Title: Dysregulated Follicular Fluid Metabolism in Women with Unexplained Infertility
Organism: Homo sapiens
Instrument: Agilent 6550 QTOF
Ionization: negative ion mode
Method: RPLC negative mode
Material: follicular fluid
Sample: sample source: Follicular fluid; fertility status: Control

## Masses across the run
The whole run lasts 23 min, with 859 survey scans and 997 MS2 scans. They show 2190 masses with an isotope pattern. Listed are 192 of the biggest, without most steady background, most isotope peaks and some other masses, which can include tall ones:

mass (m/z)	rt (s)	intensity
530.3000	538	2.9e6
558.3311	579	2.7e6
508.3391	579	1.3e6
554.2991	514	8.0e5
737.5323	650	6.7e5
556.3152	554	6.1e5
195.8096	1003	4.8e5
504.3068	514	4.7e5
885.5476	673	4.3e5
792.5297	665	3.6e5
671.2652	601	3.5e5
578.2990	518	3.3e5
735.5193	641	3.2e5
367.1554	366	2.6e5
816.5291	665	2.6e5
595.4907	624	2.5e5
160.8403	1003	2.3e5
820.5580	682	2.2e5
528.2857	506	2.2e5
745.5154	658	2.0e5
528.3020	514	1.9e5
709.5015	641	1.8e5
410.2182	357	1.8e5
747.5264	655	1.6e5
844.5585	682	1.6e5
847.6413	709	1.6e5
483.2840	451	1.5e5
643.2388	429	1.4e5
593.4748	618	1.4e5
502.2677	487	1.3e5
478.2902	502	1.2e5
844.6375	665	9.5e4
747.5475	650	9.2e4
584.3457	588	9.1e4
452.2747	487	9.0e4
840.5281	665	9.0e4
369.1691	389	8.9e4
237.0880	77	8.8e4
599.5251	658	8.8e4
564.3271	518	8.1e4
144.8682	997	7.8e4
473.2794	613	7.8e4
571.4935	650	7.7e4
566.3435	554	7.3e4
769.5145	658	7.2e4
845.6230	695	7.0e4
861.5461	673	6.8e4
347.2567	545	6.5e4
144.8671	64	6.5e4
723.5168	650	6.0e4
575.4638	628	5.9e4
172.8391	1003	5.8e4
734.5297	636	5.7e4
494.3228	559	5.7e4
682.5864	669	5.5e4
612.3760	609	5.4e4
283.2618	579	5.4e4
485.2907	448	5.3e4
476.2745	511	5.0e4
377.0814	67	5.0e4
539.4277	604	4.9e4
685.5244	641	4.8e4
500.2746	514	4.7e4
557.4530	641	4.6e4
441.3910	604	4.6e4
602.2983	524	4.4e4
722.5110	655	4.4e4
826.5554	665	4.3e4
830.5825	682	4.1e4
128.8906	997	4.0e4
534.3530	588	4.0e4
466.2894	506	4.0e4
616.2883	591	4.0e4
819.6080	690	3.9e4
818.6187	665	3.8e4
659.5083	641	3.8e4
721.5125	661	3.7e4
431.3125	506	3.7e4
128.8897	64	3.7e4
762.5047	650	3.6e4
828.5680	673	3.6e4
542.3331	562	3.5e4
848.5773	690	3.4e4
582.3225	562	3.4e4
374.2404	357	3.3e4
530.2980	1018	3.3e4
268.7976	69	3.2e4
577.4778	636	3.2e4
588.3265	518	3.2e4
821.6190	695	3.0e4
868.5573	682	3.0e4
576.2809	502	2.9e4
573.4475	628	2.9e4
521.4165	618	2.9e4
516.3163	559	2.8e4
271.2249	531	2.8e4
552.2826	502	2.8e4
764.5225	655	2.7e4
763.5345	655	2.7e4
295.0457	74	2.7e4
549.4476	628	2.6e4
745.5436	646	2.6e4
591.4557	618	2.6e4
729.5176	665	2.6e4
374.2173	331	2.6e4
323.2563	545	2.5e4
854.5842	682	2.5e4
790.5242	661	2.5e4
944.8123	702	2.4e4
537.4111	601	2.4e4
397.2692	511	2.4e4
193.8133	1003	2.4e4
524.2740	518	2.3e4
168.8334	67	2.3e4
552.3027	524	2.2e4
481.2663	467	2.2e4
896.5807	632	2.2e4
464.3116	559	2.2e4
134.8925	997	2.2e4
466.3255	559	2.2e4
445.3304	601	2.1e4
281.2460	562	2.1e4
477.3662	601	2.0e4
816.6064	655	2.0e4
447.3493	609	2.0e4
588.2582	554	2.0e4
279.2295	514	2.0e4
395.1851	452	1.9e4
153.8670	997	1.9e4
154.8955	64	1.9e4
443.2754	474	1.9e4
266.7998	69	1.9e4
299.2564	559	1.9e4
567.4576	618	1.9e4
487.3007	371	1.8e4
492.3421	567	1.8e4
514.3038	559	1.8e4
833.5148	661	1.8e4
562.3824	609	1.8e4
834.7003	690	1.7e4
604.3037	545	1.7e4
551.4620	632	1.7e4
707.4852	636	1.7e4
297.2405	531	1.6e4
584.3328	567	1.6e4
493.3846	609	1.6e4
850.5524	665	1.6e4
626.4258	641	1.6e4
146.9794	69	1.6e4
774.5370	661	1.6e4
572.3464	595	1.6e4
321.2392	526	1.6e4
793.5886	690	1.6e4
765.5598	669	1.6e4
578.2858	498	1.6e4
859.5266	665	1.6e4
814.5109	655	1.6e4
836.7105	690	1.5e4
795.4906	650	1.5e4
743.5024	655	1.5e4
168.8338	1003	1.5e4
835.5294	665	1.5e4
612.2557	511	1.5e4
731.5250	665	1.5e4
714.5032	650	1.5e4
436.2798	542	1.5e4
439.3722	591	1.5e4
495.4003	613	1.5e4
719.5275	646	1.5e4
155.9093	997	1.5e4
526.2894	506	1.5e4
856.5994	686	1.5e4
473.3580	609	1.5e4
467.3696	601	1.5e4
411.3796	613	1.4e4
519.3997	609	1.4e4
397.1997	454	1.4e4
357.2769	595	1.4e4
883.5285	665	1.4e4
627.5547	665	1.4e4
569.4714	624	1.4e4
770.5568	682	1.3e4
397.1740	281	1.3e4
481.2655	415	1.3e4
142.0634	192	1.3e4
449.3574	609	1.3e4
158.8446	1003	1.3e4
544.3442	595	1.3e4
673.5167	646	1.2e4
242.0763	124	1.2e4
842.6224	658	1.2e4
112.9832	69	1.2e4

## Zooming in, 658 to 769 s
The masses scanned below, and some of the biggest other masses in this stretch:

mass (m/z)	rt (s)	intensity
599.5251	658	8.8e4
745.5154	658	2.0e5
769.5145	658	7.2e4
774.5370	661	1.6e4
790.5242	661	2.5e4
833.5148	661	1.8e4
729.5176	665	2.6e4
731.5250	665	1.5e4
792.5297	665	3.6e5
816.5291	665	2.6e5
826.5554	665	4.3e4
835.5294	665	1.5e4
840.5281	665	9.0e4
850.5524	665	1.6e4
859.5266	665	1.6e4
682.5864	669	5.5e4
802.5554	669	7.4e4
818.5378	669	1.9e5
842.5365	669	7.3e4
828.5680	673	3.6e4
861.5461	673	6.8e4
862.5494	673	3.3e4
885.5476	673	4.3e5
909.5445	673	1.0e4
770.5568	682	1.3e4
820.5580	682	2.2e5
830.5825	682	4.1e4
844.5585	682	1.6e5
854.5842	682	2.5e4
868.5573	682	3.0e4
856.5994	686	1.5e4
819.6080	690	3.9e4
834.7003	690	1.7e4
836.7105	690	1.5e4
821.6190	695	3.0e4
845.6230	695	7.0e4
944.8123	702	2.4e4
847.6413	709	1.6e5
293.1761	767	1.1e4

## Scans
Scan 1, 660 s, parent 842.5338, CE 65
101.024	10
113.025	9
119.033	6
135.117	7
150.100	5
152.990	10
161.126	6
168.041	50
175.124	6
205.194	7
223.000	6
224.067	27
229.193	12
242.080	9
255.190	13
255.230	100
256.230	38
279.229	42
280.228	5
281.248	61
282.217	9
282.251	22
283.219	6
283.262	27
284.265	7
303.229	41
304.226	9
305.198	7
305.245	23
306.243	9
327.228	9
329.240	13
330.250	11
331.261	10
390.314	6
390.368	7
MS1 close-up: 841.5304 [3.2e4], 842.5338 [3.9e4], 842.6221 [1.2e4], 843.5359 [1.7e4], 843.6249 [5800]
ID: Formula: undetermined. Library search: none.

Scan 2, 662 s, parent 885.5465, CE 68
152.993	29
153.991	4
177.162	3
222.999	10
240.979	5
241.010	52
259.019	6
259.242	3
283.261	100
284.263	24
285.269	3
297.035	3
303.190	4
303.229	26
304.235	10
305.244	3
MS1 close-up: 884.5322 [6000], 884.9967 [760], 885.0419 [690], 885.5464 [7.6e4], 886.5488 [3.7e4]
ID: PI 18:0_20:4, C47H83O13P, [M-H]-; phosphatidylinositol by its class-specific fragments.
Peaks:
- 303.229 C20H31O2-
- 283.261 C18H35O2-
- 259.019 C6H12O9P-
- 241.010 C6H10O8P-
- 222.999 C6H8O7P-

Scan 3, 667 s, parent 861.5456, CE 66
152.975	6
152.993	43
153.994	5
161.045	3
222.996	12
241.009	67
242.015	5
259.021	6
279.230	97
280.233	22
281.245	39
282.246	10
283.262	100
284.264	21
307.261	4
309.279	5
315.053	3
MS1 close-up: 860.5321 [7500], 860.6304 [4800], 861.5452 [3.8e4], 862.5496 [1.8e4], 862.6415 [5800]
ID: [M-H]- of PI 36:2, C45H83O13P (rule-based lipid annotation).
Peaks:
- 309.279 C20H37O2-
- 283.262 C18H35O2-
- 281.245 C18H33O2-
- 279.230 C18H31O2-
- 259.021 C6H12O9P-
- 241.009 C6H10O8P-

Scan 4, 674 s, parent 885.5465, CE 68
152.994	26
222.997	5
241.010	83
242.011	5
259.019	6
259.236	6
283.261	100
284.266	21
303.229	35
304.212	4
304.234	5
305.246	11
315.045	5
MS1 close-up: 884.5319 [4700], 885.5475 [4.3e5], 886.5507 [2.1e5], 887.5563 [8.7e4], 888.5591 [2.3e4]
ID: phosphatidylinositol; PI 18:0_20:4; C47H83O13P; [M-H]-.
Peaks:
- 315.045 C9H16O10P-
- 305.246 C20H33O2-
- 303.229 C20H31O2-
- 283.261 C18H35O2-
- 259.019 C6H12O9P-
- 241.010 C6H10O8P-
- 152.994 C3H6O5P-

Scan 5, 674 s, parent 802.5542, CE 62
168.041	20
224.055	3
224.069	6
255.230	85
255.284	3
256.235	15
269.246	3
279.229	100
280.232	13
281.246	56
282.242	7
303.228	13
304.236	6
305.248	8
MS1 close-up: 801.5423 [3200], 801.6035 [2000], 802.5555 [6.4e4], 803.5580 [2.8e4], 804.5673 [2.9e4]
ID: [M+HCOO]- of PC 34:2, C42H80NO8P.
Peaks:
- 305.248 C20H33O2-
- 282.242 C17H32NO2-
- 281.246 C18H33O2-
- 279.229 C18H31O2-
- 255.230 C16H31O2-
- 168.041 C8H8O4-•

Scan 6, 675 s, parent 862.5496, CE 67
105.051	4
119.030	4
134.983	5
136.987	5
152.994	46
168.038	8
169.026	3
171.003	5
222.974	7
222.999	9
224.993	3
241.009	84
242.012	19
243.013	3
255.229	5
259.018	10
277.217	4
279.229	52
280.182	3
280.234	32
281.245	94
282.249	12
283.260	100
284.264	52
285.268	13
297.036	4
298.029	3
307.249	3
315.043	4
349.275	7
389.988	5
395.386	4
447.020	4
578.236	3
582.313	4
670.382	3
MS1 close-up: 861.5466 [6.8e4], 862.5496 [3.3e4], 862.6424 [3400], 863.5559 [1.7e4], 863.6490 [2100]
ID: Likely the lipid PI 36:2 (C45H83O13P, [M-H]-). The selected precursor is its M+1 isotope peak.

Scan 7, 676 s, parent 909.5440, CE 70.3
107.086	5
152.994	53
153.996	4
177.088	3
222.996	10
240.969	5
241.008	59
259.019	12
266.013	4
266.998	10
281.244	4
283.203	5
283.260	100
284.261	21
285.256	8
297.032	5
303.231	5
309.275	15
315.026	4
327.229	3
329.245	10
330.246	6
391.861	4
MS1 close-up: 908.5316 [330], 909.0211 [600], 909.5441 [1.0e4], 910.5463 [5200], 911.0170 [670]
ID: Composition C49H82O13P-; not identified further.

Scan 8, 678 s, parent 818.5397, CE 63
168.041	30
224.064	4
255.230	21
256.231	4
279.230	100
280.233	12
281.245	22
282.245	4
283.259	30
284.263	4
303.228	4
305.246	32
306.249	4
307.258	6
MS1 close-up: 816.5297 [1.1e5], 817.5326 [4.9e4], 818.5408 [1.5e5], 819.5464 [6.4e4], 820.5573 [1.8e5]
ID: Tentative composition C44H82ClNO8P-.
Peaks:
- 305.246 C20H33O2-
- 281.245 C18H33O2-
- 279.230 C18H31O2-
- 255.230 C16H31O2-

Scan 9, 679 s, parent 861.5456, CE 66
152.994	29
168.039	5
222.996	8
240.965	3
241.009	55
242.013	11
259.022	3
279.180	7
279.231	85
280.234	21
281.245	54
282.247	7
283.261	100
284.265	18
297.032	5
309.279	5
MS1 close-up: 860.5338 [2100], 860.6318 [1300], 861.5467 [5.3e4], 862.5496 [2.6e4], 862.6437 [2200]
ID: PI 36:2, C45H83O13P, [M-H]-; phosphatidylinositol by its class-specific fragments.
Peaks:
- 309.279 C20H37O2-
- 283.261 C18H35O2-
- 281.245 C18H33O2-
- 279.231 C18H31O2-
- 279.180 C13H27O6-
- 241.009 C6H10O8P-
- 152.994 C3H6O5P-

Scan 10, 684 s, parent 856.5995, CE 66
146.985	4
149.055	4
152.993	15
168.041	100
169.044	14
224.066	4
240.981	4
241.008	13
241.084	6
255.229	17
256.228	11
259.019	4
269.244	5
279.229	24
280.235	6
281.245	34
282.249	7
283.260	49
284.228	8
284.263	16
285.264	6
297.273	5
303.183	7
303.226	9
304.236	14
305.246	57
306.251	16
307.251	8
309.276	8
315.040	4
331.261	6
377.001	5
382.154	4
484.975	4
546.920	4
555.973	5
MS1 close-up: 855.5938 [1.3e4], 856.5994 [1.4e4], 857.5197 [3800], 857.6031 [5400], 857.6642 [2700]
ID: Tentative composition C47H87NO10P-. The call may need more than this one scan.

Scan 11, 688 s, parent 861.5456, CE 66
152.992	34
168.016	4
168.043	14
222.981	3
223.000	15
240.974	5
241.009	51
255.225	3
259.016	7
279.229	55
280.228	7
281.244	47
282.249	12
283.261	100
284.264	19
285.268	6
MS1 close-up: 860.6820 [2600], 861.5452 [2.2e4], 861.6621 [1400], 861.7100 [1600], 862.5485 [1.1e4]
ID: Fragments are those of a phosphatidylinositol. Mass fits PI 36:2, C45H83O13P, as [M-H]-.
Peaks:
- 283.261 C18H35O2-
- 241.009 C6H10O8P-
- 240.974 C5H6O9P-
- 223.000 C6H8O7P-

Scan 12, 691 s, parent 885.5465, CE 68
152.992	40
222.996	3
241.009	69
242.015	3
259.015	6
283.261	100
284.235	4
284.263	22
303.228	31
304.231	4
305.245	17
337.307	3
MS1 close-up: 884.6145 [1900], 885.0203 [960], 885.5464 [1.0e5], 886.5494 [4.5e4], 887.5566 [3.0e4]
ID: [M-H]- of PI 18:0_20:4, C47H83O13P (rule-based lipid annotation).
Peaks:
- 305.245 C20H33O2-
- 283.261 C18H35O2-
- 259.015 C13H8O4P-
- 241.009 C6H10O8P-

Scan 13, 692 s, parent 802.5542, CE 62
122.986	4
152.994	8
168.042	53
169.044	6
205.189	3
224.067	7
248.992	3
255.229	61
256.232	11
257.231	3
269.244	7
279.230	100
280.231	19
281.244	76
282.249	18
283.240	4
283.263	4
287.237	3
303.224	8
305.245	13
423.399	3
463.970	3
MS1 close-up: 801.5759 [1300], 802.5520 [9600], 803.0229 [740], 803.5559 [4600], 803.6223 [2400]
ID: [M+HCOO]- of PC 34:2, C42H80NO8P.
Peaks:
- 305.245 C20H33O2-
- 279.230 C18H31O2-
- 255.229 C16H31O2-
- 224.067 C7H15NO5P-
- 168.042 C4H11NO4P-

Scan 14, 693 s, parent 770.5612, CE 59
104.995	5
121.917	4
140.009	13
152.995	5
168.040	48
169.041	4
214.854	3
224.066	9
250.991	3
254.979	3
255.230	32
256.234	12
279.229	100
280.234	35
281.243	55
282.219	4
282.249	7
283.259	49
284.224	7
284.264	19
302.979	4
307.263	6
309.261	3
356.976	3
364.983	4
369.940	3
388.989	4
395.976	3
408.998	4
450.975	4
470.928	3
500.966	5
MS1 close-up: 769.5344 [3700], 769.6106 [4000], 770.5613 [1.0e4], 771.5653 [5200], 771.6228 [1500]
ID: Tentative composition C43H81NO8P-. This ion alone may not settle the call.

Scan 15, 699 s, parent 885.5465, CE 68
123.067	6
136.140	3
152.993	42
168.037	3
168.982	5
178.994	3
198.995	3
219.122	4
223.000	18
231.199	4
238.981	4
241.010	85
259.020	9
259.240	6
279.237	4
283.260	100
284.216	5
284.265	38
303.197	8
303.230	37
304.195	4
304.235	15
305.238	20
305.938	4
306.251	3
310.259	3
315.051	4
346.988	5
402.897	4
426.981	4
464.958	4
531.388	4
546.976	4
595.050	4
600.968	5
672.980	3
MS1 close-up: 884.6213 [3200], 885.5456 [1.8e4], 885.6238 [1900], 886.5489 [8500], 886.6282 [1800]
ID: [M-H]- of PI 18:0_20:4, C47H83O13P (rule-based lipid annotation).
Peaks:
- 303.230 C20H31O2-
- 259.240 C19H31-
- 259.020 C6H12O9P-
- 241.010 C6H10O8P-
- 223.000 C6H8O7P-
- 219.122 C10H19O5-

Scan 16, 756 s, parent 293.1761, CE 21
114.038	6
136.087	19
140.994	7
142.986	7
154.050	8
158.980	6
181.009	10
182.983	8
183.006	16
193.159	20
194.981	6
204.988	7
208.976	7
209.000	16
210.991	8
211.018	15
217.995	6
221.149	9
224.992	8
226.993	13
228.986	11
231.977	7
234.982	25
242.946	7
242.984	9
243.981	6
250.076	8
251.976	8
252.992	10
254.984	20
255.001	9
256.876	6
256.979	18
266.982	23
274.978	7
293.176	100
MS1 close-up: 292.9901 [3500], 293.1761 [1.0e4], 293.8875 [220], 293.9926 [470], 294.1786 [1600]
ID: Formula: undetermined. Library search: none.

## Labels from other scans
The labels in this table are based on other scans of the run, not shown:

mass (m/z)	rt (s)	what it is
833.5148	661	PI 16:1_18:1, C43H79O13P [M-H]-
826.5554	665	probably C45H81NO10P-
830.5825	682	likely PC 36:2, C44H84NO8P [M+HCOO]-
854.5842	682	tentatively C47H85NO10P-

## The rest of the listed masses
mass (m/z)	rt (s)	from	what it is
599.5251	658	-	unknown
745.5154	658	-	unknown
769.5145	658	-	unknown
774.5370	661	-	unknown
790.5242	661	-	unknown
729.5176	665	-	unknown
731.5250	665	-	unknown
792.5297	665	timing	probably [M+Cl]- of the molecule that gives 802.5554 (PC 34:2)
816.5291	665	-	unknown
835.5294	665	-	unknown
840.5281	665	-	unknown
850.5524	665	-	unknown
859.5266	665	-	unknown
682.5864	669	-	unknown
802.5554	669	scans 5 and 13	PC 34:2, C42H80NO8P [M+HCOO]-
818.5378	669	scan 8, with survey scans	probably an isotope peak of 816.5291, and not the ion that its scan alone suggests
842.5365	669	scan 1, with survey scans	probably an isotope peak of 840.5281
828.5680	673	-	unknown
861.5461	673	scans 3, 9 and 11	PI 36:2, C45H83O13P [M-H]-
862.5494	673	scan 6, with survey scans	probably an isotope peak of 861.5461
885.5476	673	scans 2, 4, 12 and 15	PI 18:0_20:4, C47H83O13P [M-H]-
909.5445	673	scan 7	probably C49H82O13P-
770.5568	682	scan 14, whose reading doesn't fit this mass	unknown
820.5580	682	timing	probably [M+Cl]- of the molecule that gives 830.5825 (likely PC 36:2)
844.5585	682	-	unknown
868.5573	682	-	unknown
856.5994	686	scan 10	tentatively C47H87NO10P-
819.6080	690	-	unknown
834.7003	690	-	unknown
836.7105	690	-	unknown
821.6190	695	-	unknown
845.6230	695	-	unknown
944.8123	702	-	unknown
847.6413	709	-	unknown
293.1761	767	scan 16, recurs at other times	unknown (perhaps background, or a peak's tail)

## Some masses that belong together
- At 669 s, 2 masses probably come from one molecule, PC 34:2 (C42H80NO8P): 802.5554 [M+HCOO]- and 792.5297 [M+Cl]-.
- At 682 s, 2 masses probably come from one molecule, likely PC 36:2 (C44H84NO8P): 830.5825 [M+HCOO]- and 820.5580 [M+Cl]-.